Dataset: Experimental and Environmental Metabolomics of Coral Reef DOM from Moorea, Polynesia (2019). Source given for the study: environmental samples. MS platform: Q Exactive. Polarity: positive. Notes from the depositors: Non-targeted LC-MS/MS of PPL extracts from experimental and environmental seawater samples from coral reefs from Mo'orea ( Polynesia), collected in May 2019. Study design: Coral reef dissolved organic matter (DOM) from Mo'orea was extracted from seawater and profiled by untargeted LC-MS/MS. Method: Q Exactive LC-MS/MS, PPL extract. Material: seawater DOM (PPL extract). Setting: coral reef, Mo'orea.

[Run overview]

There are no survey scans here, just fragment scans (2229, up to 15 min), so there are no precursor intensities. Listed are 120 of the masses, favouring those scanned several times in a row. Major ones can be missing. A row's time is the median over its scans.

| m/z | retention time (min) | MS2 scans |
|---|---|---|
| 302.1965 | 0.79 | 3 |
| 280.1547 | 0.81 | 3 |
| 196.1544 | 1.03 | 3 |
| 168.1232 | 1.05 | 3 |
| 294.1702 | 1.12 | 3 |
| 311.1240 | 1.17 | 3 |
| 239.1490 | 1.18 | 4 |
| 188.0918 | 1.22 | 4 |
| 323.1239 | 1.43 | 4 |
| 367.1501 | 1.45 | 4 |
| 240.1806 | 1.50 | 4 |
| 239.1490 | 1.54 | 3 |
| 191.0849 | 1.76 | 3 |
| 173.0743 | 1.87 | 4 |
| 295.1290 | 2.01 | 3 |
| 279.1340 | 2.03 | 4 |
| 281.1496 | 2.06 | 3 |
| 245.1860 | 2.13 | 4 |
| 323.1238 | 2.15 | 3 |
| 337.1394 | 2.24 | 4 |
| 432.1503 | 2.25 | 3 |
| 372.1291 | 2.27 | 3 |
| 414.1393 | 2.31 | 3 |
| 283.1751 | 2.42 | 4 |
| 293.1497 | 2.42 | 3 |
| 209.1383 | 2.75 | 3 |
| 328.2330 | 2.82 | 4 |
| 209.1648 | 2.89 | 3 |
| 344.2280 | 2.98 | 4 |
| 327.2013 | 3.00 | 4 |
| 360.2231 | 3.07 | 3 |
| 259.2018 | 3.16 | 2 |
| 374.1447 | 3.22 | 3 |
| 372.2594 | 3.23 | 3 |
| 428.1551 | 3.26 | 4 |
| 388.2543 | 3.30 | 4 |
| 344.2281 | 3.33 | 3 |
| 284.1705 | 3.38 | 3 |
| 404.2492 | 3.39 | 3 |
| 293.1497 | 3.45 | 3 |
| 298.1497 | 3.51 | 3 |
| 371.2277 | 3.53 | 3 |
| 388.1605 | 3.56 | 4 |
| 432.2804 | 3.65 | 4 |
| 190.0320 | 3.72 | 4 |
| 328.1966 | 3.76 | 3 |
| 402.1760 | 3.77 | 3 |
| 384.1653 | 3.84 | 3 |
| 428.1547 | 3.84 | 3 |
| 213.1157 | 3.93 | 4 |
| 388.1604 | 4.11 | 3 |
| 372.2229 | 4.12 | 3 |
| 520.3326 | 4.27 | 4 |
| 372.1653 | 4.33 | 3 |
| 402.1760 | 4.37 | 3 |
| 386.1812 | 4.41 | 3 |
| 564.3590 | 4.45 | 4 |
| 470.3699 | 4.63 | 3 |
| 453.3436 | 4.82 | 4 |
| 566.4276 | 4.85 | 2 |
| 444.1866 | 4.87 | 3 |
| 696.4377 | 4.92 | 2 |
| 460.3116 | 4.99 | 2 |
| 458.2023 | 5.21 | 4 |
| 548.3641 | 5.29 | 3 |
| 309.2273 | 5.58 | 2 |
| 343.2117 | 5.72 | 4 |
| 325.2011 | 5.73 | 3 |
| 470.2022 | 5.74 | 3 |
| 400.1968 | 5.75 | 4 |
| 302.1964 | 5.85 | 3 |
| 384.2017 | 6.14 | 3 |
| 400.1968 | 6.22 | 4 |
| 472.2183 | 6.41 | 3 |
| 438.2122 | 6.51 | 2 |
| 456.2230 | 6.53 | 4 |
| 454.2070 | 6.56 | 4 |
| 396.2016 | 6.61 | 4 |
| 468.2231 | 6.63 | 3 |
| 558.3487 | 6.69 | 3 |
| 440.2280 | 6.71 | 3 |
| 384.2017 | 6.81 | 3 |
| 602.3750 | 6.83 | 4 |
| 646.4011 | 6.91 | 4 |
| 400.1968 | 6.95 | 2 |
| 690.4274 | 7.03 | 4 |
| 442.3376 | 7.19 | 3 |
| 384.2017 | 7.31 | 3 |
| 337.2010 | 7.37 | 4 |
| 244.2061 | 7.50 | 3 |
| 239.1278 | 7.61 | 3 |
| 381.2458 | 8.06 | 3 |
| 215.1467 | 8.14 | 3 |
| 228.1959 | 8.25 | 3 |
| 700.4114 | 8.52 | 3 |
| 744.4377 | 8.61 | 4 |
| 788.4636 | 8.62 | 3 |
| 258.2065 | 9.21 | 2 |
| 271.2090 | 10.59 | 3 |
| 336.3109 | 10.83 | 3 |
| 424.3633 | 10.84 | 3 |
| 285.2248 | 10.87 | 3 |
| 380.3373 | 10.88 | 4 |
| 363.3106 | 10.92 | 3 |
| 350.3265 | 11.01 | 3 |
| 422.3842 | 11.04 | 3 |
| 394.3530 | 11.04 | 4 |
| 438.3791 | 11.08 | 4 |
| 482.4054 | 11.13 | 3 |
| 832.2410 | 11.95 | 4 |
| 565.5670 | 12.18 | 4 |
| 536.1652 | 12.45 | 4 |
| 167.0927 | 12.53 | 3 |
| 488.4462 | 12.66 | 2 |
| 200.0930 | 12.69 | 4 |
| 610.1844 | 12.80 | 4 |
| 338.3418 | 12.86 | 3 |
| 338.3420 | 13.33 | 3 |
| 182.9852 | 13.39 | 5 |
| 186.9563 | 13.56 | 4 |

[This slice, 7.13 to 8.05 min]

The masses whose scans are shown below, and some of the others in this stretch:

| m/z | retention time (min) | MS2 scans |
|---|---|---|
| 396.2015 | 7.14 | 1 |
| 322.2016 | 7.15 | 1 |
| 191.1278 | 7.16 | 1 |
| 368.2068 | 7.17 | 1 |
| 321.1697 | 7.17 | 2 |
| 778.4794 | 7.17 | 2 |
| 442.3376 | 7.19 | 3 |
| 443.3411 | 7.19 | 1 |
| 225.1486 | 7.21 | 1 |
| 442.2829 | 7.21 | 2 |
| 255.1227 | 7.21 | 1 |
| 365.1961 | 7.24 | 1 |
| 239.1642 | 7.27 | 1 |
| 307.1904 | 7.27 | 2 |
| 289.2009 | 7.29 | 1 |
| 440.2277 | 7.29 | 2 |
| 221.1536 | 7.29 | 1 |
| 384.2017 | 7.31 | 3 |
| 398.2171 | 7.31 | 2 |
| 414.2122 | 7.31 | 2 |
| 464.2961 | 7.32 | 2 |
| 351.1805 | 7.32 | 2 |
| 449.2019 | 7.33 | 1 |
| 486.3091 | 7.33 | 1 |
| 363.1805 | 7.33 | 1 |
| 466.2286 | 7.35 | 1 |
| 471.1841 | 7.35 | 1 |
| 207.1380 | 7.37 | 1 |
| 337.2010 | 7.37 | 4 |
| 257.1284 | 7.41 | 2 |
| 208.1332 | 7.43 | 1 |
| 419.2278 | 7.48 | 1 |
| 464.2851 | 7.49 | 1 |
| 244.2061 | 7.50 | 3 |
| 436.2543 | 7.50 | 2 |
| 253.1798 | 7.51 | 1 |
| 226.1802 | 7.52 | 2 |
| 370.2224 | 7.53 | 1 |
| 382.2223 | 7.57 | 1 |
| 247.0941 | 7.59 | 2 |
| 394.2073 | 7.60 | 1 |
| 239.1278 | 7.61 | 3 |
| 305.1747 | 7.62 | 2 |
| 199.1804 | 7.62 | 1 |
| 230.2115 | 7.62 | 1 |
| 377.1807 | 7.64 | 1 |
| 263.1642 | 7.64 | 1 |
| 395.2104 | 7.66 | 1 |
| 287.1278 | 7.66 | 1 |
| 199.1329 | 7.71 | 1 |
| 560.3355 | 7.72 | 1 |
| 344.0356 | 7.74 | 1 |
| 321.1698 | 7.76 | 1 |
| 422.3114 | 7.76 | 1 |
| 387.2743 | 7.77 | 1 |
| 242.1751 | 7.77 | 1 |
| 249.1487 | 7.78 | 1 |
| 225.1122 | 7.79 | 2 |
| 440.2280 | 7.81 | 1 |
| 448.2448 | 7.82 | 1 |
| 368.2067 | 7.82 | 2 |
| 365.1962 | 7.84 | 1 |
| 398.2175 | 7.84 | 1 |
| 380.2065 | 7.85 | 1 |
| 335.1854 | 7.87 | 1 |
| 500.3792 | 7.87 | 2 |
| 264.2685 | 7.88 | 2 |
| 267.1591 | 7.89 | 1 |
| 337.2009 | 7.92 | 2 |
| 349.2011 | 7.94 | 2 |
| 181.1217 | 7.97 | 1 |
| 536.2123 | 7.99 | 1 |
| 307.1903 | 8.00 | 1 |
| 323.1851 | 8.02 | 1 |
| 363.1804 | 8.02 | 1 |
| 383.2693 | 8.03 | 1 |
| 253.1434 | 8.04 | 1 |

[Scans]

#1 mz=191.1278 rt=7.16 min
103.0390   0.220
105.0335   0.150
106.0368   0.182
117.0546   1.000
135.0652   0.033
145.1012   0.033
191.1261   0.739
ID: Tentative formulas, best first: C9H19O4+ 0.82. The first would be C9H18O4 as [M+H]+. Assuming C9H19O4+: peaks explained: 117.0546 C5H9O3+, 103.0390 C4H7O3+.

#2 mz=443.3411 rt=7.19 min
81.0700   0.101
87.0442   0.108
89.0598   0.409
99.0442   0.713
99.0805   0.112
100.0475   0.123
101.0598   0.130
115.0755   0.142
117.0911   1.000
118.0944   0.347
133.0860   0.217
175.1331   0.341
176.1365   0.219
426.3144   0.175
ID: Tentatively PPG (7), CC(O)COC(C)COC(C)COC(C)COC(C)COC(C)COC(C)CO or a related isomer (C21H44O8, [M+NH4]+). The selected precursor is its M+1 isotope peak.

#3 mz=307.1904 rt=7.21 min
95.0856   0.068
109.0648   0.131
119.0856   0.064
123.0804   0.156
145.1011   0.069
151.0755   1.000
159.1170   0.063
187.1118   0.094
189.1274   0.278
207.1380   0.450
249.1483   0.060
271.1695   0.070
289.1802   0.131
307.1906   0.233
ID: Composition C18H27O4+; not identified further.
Assigned peaks:
- m/z 95.0856 C7H11+
- m/z 109.0648 C7H9O+
- m/z 119.0856 C9H11+
- m/z 123.0804 C8H11O+
- m/z 145.1011 C11H13+
- m/z 151.0755 C9H11O2+
- m/z 159.1170 C12H15+
- m/z 187.1118 C13H15O+
- m/z 189.1274 C13H17O+
- m/z 207.1380 C13H19O2+
- m/z 249.1483 C15H21O3+
- m/z 271.1695 C18H23O2+
- m/z 289.1802 C18H25O3+
- m/z 307.1906 C18H27O4+ (precursor)

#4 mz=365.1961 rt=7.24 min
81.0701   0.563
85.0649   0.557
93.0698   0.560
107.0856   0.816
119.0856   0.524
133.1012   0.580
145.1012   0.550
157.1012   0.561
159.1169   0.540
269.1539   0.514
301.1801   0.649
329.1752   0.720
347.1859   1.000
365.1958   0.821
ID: Likely formula C20H28O6 ([M+H]+, ion C20H29O6+).
Assigned peaks:
- m/z 81.0701 C6H9+
- m/z 85.0649 C5H9O+
- m/z 93.0698 C7H9+
- m/z 107.0856 C8H11+
- m/z 119.0856 C9H11+
- m/z 133.1012 C10H13+
- m/z 145.1012 C11H13+
- m/z 157.1012 C12H13+
- m/z 159.1169 C12H15+
- m/z 269.1539 C18H21O2+
- m/z 301.1801 C19H25O3+
- m/z 329.1752 C20H25O4+
- m/z 347.1859 C20H27O5+
- m/z 365.1958 C20H29O6+ (precursor)
Candidates for C20H28O6 [M+H]+, with the chance of each:
- C=C1C(C(C)C)=CC2(O)C3(C)CC(=O)OC4(C(O)C(C)CCC34O)C12O: 0.38
- CC(C)C1C(O)C2OC23C2(C)CCC4=C(COC4=O)C2COC3(C)C1O: 0.07
- CC(C)C1(O)CC2OC23C2(C)CCC4=C(COC4=O)C2COC3(C)C1O: 0.05
- none of these: 0.50

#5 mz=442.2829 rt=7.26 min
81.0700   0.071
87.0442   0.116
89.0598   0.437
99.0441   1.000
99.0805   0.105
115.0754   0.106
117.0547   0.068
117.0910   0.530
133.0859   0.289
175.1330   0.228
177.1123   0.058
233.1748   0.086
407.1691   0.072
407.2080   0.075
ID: Ion formula probably C20H44NO7S+. Another ion of the same compound would help confirm this.
Assigned peaks:
- m/z 81.0700 C6H9+
- m/z 87.0442 C4H7O2+
- m/z 89.0598 C4H9O2+
- m/z 99.0441 C5H7O2+
- m/z 99.0805 C6H11O+
- m/z 115.0754 C6H11O2+
- m/z 117.0547 C5H9O3+
- m/z 117.0910 C6H13O2+
- m/z 133.0859 C6H13O3+
- m/z 175.1330 C9H19O3+
- m/z 177.1123 C8H17O4+
- m/z 233.1748 C12H25O4+

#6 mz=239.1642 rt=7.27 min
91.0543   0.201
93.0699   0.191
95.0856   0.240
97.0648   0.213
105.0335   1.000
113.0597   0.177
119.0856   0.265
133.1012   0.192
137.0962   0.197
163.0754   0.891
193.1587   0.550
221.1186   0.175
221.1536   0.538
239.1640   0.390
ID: Composition C14H23O3+; not identified further.
Assigned peaks:
- m/z 91.0543 C7H7+
- m/z 93.0699 C7H9+
- m/z 95.0856 C7H11+
- m/z 97.0648 C6H9O+
- m/z 105.0335 C7H5O+
- m/z 113.0597 C6H9O2+
- m/z 119.0856 C9H11+
- m/z 133.1012 C10H13+
- m/z 137.0962 C9H13O+
- m/z 193.1587 C13H21O+
- m/z 221.1536 C14H21O2+
- m/z 239.1640 C14H23O3+ (precursor)

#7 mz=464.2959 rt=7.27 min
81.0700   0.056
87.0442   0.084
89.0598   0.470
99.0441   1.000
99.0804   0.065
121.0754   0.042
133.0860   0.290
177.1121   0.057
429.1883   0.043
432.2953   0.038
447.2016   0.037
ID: Fragments with one fitting formula: 133.0860 C6H13O3+, 99.0804 C6H11O+, 99.0441 C5H7O2+, 89.0598 C4H9O2+, 87.0442 C4H7O2+, 81.0700 C6H9+. Possible markers: 133.0860 (polyethylene glycol unit), 89.0598 (polyethylene glycol unit). Tentative formulas, best first: C21H42N3O8+ 0.17.

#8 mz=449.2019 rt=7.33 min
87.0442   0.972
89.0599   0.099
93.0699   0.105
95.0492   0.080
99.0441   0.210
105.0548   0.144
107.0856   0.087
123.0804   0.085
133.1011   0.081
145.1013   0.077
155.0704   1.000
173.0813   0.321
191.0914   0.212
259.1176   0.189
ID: Tentatively CC(O)CC(=O)OC(C)CC(=O)OC(C)CC(=O)OC(C)CC(=O)OC(C)CC(=O)O or a related isomer (C20H32O11, [M+H]+). Class: Carboxylic acids and derivatives.
Assigned peaks:
- m/z 87.0442 C4H7O2+
- m/z 89.0599 C4H9O2+
- m/z 93.0699 C7H9+
- m/z 95.0492 C6H7O+
- m/z 99.0441 C5H7O2+
- m/z 105.0548 C4H9O3+
- m/z 107.0856 C8H11+
- m/z 123.0804 C8H11O+
- m/z 133.1011 C10H13+
- m/z 145.1013 C11H13+
- m/z 155.0704 C8H11O3+
- m/z 173.0813 C8H13O4+
- m/z 191.0914 C8H15O5+
- m/z 259.1176 C12H19O6+
Candidates for C20H32O11 [M+H]+, with the chance of each:
- CC(O)CC(=O)OC(C)CC(=O)OC(C)CC(=O)OC(C)CC(=O)OC(C)CC(=O)O: 0.31
- none of these: 0.69

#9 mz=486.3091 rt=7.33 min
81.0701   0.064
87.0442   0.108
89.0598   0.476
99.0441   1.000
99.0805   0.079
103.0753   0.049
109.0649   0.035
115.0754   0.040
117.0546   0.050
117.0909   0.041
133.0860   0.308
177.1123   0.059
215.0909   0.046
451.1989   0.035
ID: Fragments with one fitting formula: 133.0860 C6H13O3+, 99.0805 C6H11O+, 99.0441 C5H7O2+, 89.0598 C4H9O2+, 87.0442 C4H7O2+, 81.0701 C6H9+. Possible markers: 133.0860 (polyethylene glycol unit), 89.0598 (polyethylene glycol unit). Tentative formulas, best first: C22H48NO8S+ 0.09.

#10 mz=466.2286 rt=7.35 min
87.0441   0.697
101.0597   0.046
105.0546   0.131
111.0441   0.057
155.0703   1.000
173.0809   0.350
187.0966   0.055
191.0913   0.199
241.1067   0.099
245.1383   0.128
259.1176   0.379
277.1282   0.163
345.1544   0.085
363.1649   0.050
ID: Comes out with scan 8, and together they fit one molecule, C20H32O11, as [M+H]+ there and [M+NH4]+ here. Likely CC(O)CC(=O)OC(C)CC(=O)OC(C)CC(=O)OC(C)CC(=O)OC(C)CC(=O)O (C20H32O11, [M+NH4]+). Class: Carboxylic acids and derivatives.
Assigned peaks:
- m/z 87.0441 C4H7O2+
- m/z 101.0597 C5H9O2+
- m/z 105.0546 C4H9O3+
- m/z 111.0441 C6H7O2+
- m/z 155.0703 C8H11O3+
- m/z 173.0809 C8H13O4+
- m/z 187.0966 C9H15O4+
- m/z 191.0913 C8H15O5+
- m/z 241.1067 C12H17O5+
- m/z 245.1383 C12H21O5+
- m/z 259.1176 C12H19O6+
- m/z 277.1282 C12H21O7+
- m/z 345.1544 C16H25O8+
- m/z 363.1649 C16H27O9+
Candidates for C20H32O11 [M+NH4]+, with the chance of each:
- CC(O)CC(=O)OC(C)CC(=O)OC(C)CC(=O)OC(C)CC(=O)OC(C)CC(=O)O: 0.73
- none of these: 0.27

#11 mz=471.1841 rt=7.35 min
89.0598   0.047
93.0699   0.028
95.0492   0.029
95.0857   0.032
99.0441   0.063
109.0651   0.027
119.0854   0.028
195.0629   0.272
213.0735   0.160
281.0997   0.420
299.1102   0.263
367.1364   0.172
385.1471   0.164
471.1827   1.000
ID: Appears at about the same time as scan 10, and the two masses fit one molecule, C20H32O11, as [M+NH4]+ there and [M+Na]+ here. Likely CC(O)CC(=O)OC(C)CC(=O)OC(C)CC(=O)OC(C)CC(=O)OC(C)CC(=O)O (C20H32O11, [M+Na]+). Class: Carboxylic acids and derivatives.
Assigned peaks:
- m/z 89.0598 C4H9O2+
- m/z 93.0699 C7H9+
- m/z 95.0492 C6H7O+
- m/z 95.0857 C7H11+
- m/z 99.0441 C5H7O2+
- m/z 109.0651 C7H9O+
- m/z 119.0854 C9H11+
- m/z 195.0629 C8H12NaO4+
- m/z 213.0735 C8H14NaO5+
- m/z 281.0997 C12H18NaO6+
- m/z 299.1102 C12H20NaO7+
- m/z 367.1364 C16H24NaO8+
- m/z 385.1471 C16H26NaO9+
- m/z 471.1827 C20H32NaO11+ (precursor)
Candidates for C20H32O11 [M+Na]+, with the chance of each:
- CC(O)CC(=O)OC(C)CC(=O)OC(C)CC(=O)OC(C)CC(=O)OC(C)CC(=O)O: 0.75
- none of these: 0.25

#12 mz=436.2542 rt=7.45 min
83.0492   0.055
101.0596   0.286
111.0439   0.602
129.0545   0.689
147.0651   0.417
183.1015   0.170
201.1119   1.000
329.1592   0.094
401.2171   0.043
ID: [M+NH4]+ of C20H34O9; best candidate, uncertain: (AA-BD)2 linear, O=C(O)CCCCC(=O)OCCCCOC(=O)CCCCC(=O)OCCCCO.
Assigned peaks:
- m/z 83.0492 C5H7O+
- m/z 101.0596 C5H9O2+
- m/z 111.0439 C6H7O2+
- m/z 129.0545 C6H9O3+
- m/z 147.0651 C6H11O4+
- m/z 183.1015 C10H15O3+
- m/z 201.1119 C10H17O4+
- m/z 401.2171 C20H33O8+
Candidates for C20H34O9 [M+NH4]+, with the chance of each:
- (AA-BD)2 linear, O=C(O)CCCCC(=O)OCCCCOC(=O)CCCCC(=O)OCCCCO: 0.63
- none of these: 0.37

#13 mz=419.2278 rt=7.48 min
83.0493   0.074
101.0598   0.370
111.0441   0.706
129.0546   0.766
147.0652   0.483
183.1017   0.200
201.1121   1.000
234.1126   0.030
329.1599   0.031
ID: Comes out with scan 12, and the two masses fit one molecule, C20H34O9, as [M+NH4]+ there and [M+H]+ here. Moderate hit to (AA-BD)2 linear, O=C(O)CCCCC(=O)OCCCCOC(=O)CCCCC(=O)OCCCCO; C20H34O9 as [M+H]+. The formula is firmer than the structure.
Assigned peaks:
- m/z 83.0493 C5H7O+
- m/z 101.0598 C5H9O2+
- m/z 111.0441 C6H7O2+
- m/z 129.0546 C6H9O3+
- m/z 147.0652 C6H11O4+
- m/z 183.1017 C10H15O3+
- m/z 201.1121 C10H17O4+
- m/z 329.1599 C16H25O7+

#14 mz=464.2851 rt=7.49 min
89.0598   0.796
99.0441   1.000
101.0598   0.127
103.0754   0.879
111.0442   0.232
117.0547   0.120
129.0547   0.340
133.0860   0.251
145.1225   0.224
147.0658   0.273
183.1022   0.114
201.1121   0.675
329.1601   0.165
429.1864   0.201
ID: Likely formula C22H38O9 ([M+NH4]+, ion C22H42NO9+).
Assigned peaks:
- m/z 89.0598 C4H9O2+
- m/z 99.0441 C5H7O2+
- m/z 101.0598 C5H9O2+
- m/z 103.0754 C5H11O2+
- m/z 111.0442 C6H7O2+
- m/z 117.0547 C5H9O3+
- m/z 129.0547 C6H9O3+
- m/z 133.0860 C6H13O3+
- m/z 145.1225 C8H17O2+
- m/z 147.0658 C6H11O4+
- m/z 183.1022 C10H15O3+
- m/z 201.1121 C10H17O4+

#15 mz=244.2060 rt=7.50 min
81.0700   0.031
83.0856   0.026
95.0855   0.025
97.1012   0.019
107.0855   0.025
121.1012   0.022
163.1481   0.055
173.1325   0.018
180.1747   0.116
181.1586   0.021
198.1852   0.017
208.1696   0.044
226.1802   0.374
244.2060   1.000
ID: Composition C17H26N+; not identified further. A better scan would help confirm this.

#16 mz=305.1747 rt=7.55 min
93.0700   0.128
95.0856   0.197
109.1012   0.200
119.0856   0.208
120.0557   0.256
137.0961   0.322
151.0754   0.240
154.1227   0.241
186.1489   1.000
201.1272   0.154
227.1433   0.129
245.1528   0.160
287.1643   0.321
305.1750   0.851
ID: Composition C18H25O4+; not identified further.
Assigned peaks:
- m/z 93.0700 C7H9+
- m/z 95.0856 C7H11+
- m/z 109.1012 C8H13+
- m/z 119.0856 C9H11+
- m/z 137.0961 C9H13O+
- m/z 151.0754 C9H11O2+
- m/z 201.1272 C14H17O+
- m/z 227.1433 C16H19O+
- m/z 245.1528 C16H21O2+
- m/z 287.1643 C18H23O3+
- m/z 305.1750 C18H25O4+ (precursor)

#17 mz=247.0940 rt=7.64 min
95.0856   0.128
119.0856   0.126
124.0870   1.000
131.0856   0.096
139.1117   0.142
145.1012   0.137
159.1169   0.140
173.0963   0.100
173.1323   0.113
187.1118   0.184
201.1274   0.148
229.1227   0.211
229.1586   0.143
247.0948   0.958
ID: Likely formula C12H16O4 ([M+Na]+, ion C12H16NaO4+).

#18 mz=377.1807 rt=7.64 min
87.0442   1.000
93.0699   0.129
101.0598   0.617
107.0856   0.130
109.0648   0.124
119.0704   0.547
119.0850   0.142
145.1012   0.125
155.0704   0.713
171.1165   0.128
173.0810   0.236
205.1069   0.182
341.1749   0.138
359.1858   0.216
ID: Ion formula probably C17H29O9+.
Assigned peaks:
- m/z 87.0442 C4H7O2+
- m/z 93.0699 C7H9+
- m/z 101.0598 C5H9O2+
- m/z 107.0856 C8H11+
- m/z 109.0648 C7H9O+
- m/z 119.0704 C5H11O3+
- m/z 119.0850 C9H11+
- m/z 145.1012 C11H13+
- m/z 155.0704 C8H11O3+
- m/z 171.1165 C13H15+
- m/z 173.0810 C8H13O4+
- m/z 205.1069 C9H17O5+

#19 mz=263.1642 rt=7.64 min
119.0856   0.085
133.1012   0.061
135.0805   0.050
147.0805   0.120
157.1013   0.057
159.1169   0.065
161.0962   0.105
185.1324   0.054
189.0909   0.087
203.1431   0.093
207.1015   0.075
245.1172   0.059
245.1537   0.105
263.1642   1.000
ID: Level 3: related to the [M+H-H2O]+ ion of artemisinin, CC1CCC2C(C)C(=O)OC3OC4(C)CCC1C32OO4, with +CH2 -O (-1.9793 Da). That gives C16H23O3+. The formula is firmer than the structure.
Assigned peaks:
- m/z 119.0856 C9H11+
- m/z 133.1012 C10H13+
- m/z 135.0805 C9H11O+
- m/z 147.0805 C10H11O+
- m/z 157.1013 C12H13+
- m/z 159.1169 C12H15+
- m/z 161.0962 C11H13O+
- m/z 185.1324 C14H17+
- m/z 189.0909 C12H13O2+
- m/z 203.1431 C14H19O+
- m/z 207.1015 C12H15O3+
- m/z 245.1537 C16H21O2+
- m/z 263.1642 C16H23O3+ (precursor)

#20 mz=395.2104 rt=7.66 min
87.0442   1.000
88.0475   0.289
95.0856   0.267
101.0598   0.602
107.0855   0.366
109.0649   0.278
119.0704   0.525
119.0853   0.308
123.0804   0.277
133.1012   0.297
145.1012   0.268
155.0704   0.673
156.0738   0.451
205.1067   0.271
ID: Fragments with one fitting formula: 155.0704 C8H11O3+, 145.1012 C11H13+, 133.1012 C10H13+, 123.0804 C8H11O+, 119.0853 C9H11+, 119.0704 C5H11O3+, 109.0649 C7H9O+, 107.0855 C8H11+, 101.0598 C5H9O2+, 95.0856 C7H11+, 87.0442 C4H7O2+. Tentative formulas, best first: C18H37O5P2+ 0.14.

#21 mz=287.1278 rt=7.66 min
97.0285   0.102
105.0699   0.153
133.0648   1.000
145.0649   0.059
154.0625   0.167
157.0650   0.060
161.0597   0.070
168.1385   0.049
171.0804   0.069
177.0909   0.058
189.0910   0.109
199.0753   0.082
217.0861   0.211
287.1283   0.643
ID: Composition C17H19O4+; not identified further.
Assigned peaks:
- m/z 97.0285 C5H5O2+
- m/z 105.0699 C8H9+
- m/z 133.0648 C9H9O+
- m/z 145.0649 C10H9O+
- m/z 154.0625 C8H10O3+•
- m/z 157.0650 C11H9O+
- m/z 161.0597 C10H9O2+
- m/z 171.0804 C12H11O+
- m/z 177.0909 C11H13O2+
- m/z 189.0910 C12H13O2+
- m/z 199.0753 C13H11O2+
- m/z 217.0861 C13H13O3+
- m/z 287.1283 C17H19O4+ (precursor)

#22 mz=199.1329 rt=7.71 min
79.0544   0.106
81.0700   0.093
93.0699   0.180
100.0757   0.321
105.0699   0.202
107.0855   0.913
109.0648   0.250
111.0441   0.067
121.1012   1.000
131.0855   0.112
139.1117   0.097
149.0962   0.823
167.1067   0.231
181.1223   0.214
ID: Likely formula C11H18O3 ([M+H]+, ion C11H19O3+).
Assigned peaks:
- m/z 79.0544 C6H7+
- m/z 81.0700 C6H9+
- m/z 93.0699 C7H9+
- m/z 105.0699 C8H9+
- m/z 107.0855 C8H11+
- m/z 109.0648 C7H9O+
- m/z 111.0441 C6H7O2+
- m/z 121.1012 C9H13+
- m/z 131.0855 C10H11+
- m/z 139.1117 C9H15O+
- m/z 149.0962 C10H13O+
- m/z 167.1067 C10H15O2+
- m/z 181.1223 C11H17O2+

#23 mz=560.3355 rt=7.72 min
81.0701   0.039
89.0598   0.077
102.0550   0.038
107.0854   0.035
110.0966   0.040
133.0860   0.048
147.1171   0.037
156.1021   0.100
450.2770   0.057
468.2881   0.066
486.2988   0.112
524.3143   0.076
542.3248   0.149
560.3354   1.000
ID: Losses from the precursor: H2O to 542.3248, 2 H2O to 524.3143. Tentative formulas, best first: C28H51NO8P+ 0.87. The first would be C28H50NO8P as [M+H]+. Assuming C28H51NO8P+: fragments: 542.3248 C28H49NO7P+, 524.3143 C28H47NO6P+, 486.2988 C25H45NO6P+, 468.2881 C25H43NO5P+, 450.2770 C25H41NO4P+, 156.1021 C8H14NO2+, 147.1171 C11H15+, 110.0966 C7H12N+, 107.0854 C8H11+, 102.0550 C4H8NO2+, 81.0701 C6H9+.

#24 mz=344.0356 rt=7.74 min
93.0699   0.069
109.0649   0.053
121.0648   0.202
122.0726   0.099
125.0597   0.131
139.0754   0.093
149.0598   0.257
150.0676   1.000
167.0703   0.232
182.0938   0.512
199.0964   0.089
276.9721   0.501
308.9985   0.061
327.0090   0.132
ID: Losses from the precursor: NH3 to 327.0090. Fragments with one fitting formula: 139.0754 C8H11O2+, 125.0597 C7H9O2+, 121.0648 C8H9O+, 109.0649 C7H9O+, 93.0699 C7H9+. Tentative formulas, best first: C14H15ClNO5S+ 0.37.

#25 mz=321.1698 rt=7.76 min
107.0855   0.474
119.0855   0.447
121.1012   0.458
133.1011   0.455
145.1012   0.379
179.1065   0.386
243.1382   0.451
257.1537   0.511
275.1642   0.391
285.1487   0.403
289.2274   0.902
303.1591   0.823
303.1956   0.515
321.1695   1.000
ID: Likely formula C18H24O5 ([M+H]+, ion C18H25O5+).
Assigned peaks:
- m/z 107.0855 C8H11+
- m/z 119.0855 C9H11+
- m/z 121.1012 C9H13+
- m/z 133.1011 C10H13+
- m/z 145.1012 C11H13+
- m/z 179.1065 C11H15O2+
- m/z 243.1382 C16H19O2+
- m/z 257.1537 C17H21O2+
- m/z 275.1642 C17H23O3+
- m/z 285.1487 C18H21O3+
- m/z 303.1591 C18H23O4+
- m/z 321.1695 C18H25O5+ (precursor)

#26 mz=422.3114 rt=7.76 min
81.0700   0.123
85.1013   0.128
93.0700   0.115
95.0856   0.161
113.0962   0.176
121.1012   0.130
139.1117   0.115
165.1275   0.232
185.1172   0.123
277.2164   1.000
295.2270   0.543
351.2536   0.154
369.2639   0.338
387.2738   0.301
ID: Tentatively the lipid MG 18:1;O3 (C21H40O7, [M+NH4]+).
Assigned peaks:
- m/z 81.0700 C6H9+
- m/z 85.1013 C6H13+
- m/z 93.0700 C7H9+
- m/z 95.0856 C7H11+
- m/z 113.0962 C7H13O+
- m/z 121.1012 C9H13+
- m/z 139.1117 C9H15O+
- m/z 165.1275 C11H17O+
- m/z 185.1172 C10H17O3+
- m/z 277.2164 C18H29O2+
- m/z 295.2270 C18H31O3+
- m/z 351.2536 C21H35O4+
- m/z 369.2639 C21H37O5+
- m/z 387.2738 C21H39O6+

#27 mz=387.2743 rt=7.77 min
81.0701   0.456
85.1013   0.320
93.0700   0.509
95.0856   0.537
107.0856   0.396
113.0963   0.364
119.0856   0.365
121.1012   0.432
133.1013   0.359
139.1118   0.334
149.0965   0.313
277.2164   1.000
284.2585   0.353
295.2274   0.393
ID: Comes out with scan 26, and the two masses fit one molecule, C21H40O7, as [M+NH4]+ there and [M+H-H2O]+ here. That would make the ion C21H39O6+.
Assigned peaks:
- m/z 81.0701 C6H9+
- m/z 85.1013 C6H13+
- m/z 93.0700 C7H9+
- m/z 95.0856 C7H11+
- m/z 107.0856 C8H11+
- m/z 113.0963 C7H13O+
- m/z 119.0856 C9H11+
- m/z 121.1012 C9H13+
- m/z 133.1013 C10H13+
- m/z 139.1118 C9H15O+
- m/z 149.0965 C10H13O+
- m/z 277.2164 C18H29O2+
- m/z 295.2274 C18H31O3+

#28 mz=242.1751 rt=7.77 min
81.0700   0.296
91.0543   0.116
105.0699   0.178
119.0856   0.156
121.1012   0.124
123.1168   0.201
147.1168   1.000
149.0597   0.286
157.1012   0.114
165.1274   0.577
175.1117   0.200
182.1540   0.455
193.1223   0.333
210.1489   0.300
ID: Composition C13H24NO3+; not identified further. Class: Fatty Acyls.
Assigned peaks:
- m/z 81.0700 C6H9+
- m/z 91.0543 C7H7+
- m/z 105.0699 C8H9+
- m/z 119.0856 C9H11+
- m/z 121.1012 C9H13+
- m/z 123.1168 C9H15+
- m/z 147.1168 C11H15+
- m/z 157.1012 C12H13+
- m/z 165.1274 C11H17O+
- m/z 175.1117 C12H15O+
- m/z 182.1540 C11H20NO+
- m/z 193.1223 C12H17O2+
- m/z 210.1489 C12H20NO2+

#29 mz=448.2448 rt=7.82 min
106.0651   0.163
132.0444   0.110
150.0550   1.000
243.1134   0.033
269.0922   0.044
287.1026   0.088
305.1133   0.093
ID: Ion formula probably C23H34N3O6+.
Assigned peaks:
- m/z 106.0651 C7H8N+
- m/z 132.0444 C8H6NO+
- m/z 150.0550 C8H8NO2+
- m/z 287.1026 C15H15N2O4+
- m/z 305.1133 C15H17N2O5+
Candidates for C23H30N2O6 [M+NH4]+, with the chance of each:
- O=C(Nc1ccc(Cc2ccc(NC(=O)OCCCCO)cc2)cc1)OCCCCO: 0.14
- none of these: 0.86

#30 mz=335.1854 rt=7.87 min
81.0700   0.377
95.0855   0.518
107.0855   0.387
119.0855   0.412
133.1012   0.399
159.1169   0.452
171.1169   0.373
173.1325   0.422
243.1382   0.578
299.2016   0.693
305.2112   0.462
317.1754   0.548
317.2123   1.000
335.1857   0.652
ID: Composition C19H27O5+; not identified further.
Assigned peaks:
- m/z 81.0700 C6H9+
- m/z 95.0855 C7H11+
- m/z 107.0855 C8H11+
- m/z 119.0855 C9H11+
- m/z 133.1012 C10H13+
- m/z 159.1169 C12H15+
- m/z 171.1169 C13H15+
- m/z 173.1325 C13H17+
- m/z 243.1382 C16H19O2+
- m/z 317.1754 C19H25O4+
- m/z 335.1857 C19H27O5+ (precursor)

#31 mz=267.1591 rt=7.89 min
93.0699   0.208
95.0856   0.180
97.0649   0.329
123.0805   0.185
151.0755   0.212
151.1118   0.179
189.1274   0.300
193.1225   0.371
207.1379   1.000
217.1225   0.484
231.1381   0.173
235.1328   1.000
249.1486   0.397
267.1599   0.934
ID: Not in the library, but it fragments like Methyl jasmonate (CCC=CCC1C(=O)CCC1CC(=O)OC) offset by +42.0106 = +C2H2O. Ion C15H23O4+, neutral C15H22O4. The link is tentative.
Assigned peaks:
- m/z 93.0699 C7H9+
- m/z 95.0856 C7H11+
- m/z 97.0649 C6H9O+
- m/z 123.0805 C8H11O+
- m/z 151.0755 C9H11O2+
- m/z 151.1118 C10H15O+
- m/z 189.1274 C13H17O+
- m/z 193.1225 C12H17O2+
- m/z 207.1379 C13H19O2+
- m/z 217.1225 C14H17O2+
- m/z 231.1381 C15H19O2+
- m/z 235.1328 C14H19O3+
- m/z 249.1486 C15H21O3+
- m/z 267.1599 C15H23O4+ (precursor)

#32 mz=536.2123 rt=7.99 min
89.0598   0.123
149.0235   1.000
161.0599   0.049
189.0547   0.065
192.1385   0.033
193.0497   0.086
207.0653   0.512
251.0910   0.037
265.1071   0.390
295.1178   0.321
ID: Likely formula C26H30O11 ([M+NH4]+, ion C26H34NO11+).
Assigned peaks:
- m/z 89.0598 C4H9O2+
- m/z 149.0235 C8H5O3+
- m/z 161.0599 C10H9O2+
- m/z 189.0547 C11H9O3+
- m/z 193.0497 C10H9O4+
- m/z 207.0653 C11H11O4+
- m/z 265.1071 C14H17O5+
- m/z 295.1178 C15H19O6+

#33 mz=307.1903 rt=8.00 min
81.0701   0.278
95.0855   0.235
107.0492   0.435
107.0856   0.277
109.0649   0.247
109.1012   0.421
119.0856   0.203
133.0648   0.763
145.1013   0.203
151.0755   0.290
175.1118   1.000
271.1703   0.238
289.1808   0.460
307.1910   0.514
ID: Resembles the [M+H-H2O]+ spectrum of 12,15-dihydroxy-7-methyl-8-oxabicyclo[11.3.0]hexadeca-2,10-dien-9-one (CC1CCCC=CC2CC(O)CC2C(O)C=CC(=O)O1, m/z 263.1642); the precursor differs by +C2H4O. Ion formula C18H27O4+. The link is tentative.
Assigned peaks:
- m/z 81.0701 C6H9+
- m/z 95.0855 C7H11+
- m/z 107.0492 C7H7O+
- m/z 107.0856 C8H11+
- m/z 109.0649 C7H9O+
- m/z 109.1012 C8H13+
- m/z 119.0856 C9H11+
- m/z 133.0648 C9H9O+
- m/z 145.1013 C11H13+
- m/z 151.0755 C9H11O2+
- m/z 175.1118 C12H15O+
- m/z 271.1703 C18H23O2+
- m/z 289.1808 C18H25O3+
- m/z 307.1910 C18H27O4+ (precursor)

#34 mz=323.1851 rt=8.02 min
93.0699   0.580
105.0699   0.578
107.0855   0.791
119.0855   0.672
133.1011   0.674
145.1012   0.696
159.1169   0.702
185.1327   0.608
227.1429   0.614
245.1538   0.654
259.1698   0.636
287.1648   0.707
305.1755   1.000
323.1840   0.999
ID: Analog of Verrucarol (CC1=CC2OC3CC(O)C(C)(C2(CO)CC1)C31CO1); mass difference +56.0262, +C3H4O. Ion C18H27O5+, neutral C18H26O5. The scaffold is a hypothesis.
Assigned peaks:
- m/z 93.0699 C7H9+
- m/z 105.0699 C8H9+
- m/z 107.0855 C8H11+
- m/z 119.0855 C9H11+
- m/z 133.1011 C10H13+
- m/z 145.1012 C11H13+
- m/z 159.1169 C12H15+
- m/z 185.1327 C14H17+
- m/z 227.1429 C16H19O+
- m/z 245.1538 C16H21O2+
- m/z 259.1698 C17H23O2+
- m/z 287.1648 C18H23O3+
- m/z 305.1755 C18H25O4+
- m/z 323.1840 C18H27O5+ (precursor)

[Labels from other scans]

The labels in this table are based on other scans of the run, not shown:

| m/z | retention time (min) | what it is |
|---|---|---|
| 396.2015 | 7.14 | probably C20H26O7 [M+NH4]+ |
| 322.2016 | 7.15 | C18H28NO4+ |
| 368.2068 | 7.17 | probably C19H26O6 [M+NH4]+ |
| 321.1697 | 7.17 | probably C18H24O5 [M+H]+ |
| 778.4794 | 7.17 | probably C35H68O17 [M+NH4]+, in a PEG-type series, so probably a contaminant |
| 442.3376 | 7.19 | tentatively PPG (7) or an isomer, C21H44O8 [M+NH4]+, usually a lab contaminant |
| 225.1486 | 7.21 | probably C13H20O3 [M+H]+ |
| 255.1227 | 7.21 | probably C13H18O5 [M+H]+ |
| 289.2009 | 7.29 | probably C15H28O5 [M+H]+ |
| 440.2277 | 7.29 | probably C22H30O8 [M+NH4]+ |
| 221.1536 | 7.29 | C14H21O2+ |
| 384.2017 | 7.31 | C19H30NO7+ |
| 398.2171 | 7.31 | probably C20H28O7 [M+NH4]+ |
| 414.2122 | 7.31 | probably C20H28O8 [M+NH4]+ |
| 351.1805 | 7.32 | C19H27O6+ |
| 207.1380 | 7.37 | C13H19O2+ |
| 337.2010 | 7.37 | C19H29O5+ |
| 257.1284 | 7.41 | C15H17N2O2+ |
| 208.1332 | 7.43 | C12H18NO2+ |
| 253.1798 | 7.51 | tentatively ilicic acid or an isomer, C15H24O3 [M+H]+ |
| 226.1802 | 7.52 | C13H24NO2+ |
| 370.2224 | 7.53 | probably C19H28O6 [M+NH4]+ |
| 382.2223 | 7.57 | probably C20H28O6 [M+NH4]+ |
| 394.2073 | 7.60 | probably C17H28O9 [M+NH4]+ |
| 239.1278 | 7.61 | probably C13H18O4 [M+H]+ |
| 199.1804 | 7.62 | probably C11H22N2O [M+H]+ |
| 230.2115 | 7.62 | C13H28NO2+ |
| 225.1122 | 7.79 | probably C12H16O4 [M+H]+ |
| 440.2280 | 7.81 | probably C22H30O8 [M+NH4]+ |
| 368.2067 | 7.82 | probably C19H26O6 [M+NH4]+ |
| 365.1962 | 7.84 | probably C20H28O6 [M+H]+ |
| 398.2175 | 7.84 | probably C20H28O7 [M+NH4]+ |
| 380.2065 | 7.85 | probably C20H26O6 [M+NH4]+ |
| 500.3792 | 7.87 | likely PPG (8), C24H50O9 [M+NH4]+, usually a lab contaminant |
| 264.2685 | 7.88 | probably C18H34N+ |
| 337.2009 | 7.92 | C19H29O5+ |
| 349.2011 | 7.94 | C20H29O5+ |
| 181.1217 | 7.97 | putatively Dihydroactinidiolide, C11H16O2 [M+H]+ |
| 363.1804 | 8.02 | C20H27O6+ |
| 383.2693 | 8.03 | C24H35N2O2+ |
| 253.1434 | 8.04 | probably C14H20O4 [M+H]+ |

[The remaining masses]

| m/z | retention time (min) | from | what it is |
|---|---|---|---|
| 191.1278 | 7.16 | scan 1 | unassigned |
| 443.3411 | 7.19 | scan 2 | perhaps an isotope peak of C21H48NO8+ |
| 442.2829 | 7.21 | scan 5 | tentatively C20H44NO7S+ |
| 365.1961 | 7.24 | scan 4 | probably C20H28O6 [M+H]+ |
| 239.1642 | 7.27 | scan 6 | C14H23O3+ |
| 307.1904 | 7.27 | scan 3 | C18H27O4+ |
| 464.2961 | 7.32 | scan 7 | unassigned |
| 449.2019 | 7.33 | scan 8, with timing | probably [M+H]+ of the molecule that gives 466.2286 (C20H32O11) |
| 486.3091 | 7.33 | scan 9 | unassigned |
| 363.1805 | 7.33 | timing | probably [M+H-H2O]+ of the molecule that gives 398.2171 (C20H28O7) |
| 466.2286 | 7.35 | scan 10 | likely CC(O)CC(=O)OC(C)CC(=O)OC(C)CC(=O)OC(C)CC(=O)OC(C)CC(=O)O, C20H32O11 [M+NH4]+ |
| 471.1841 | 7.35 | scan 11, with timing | probably [M+Na]+ of the molecule that gives 466.2286 (C20H32O11) |
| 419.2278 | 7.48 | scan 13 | tentatively (AA-BD)2 linear or an isomer, C20H34O9 [M+H]+, usually a lab contaminant |
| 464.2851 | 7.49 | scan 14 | probably C22H38O9 [M+NH4]+ |
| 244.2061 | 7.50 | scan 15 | probably C17H26N+ |
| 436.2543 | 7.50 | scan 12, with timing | probably [M+NH4]+ of the molecule that gives 419.2278 (tentatively (AA-BD)2 linear or an isomer), usually a lab contaminant |
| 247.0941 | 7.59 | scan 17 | probably C12H16O4 [M+Na]+ |
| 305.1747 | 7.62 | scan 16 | C18H25O4+ |
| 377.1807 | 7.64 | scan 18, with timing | probably [M+H]+ of the molecule that gives 394.2073 (C17H28O9) |
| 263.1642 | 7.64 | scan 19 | C16H23O3+ |
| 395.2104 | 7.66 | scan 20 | unassigned |
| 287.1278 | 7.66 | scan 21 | C17H19O4+ |
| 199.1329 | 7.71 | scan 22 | probably C11H18O3 [M+H]+ |
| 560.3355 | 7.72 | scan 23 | unassigned |
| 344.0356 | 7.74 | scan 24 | unassigned |
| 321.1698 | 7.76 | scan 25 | probably C18H24O5 [M+H]+ |
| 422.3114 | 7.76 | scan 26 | tentatively MG 18:1;O3, C21H40O7 [M+NH4]+ |
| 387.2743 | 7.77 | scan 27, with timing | probably [M+H-H2O]+ of the molecule that gives 422.3114 (tentatively MG 18:1;O3) |
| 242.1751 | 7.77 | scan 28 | C13H24NO3+ |
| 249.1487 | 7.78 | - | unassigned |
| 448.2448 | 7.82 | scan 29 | tentatively C23H34N3O6+ |
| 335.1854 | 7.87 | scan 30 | C19H27O5+ |
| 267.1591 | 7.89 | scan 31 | C15H23O4+ |
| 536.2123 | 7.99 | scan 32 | probably C26H30O11 [M+NH4]+ |
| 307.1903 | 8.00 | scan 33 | C18H27O4+ |
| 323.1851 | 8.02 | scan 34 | C18H27O5+ |

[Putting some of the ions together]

- At 7.31 min, 2 masses probably come from one molecule, C20H28O7: 398.2171 [M+NH4]+ and 363.1805 [M+H-H2O]+.
- At 7.35 min, 3 masses probably come from one molecule, likely CC(O)CC(=O)OC(C)CC(=O)OC(C)CC(=O)OC(C)CC(=O)OC(C)CC(=O)O (C20H32O11): 466.2286 [M+NH4]+, 449.2019 [M+H]+ and 471.1841 [M+Na]+.
- At 7.48 min, 2 masses probably come from one molecule, tentatively (AA-BD)2 linear or an isomer (C20H34O9), usually a lab contaminant: 419.2278 [M+H]+ and 436.2543 [M+NH4]+.
- At 7.60 min, 2 masses probably come from one molecule, C17H28O9: 394.2073 [M+NH4]+ and 377.1807 [M+H]+.
- At 7.76 min, 2 masses probably come from one molecule, tentatively MG 18:1;O3 (C21H40O7): 422.3114 [M+NH4]+ and 387.2743 [M+H-H2O]+.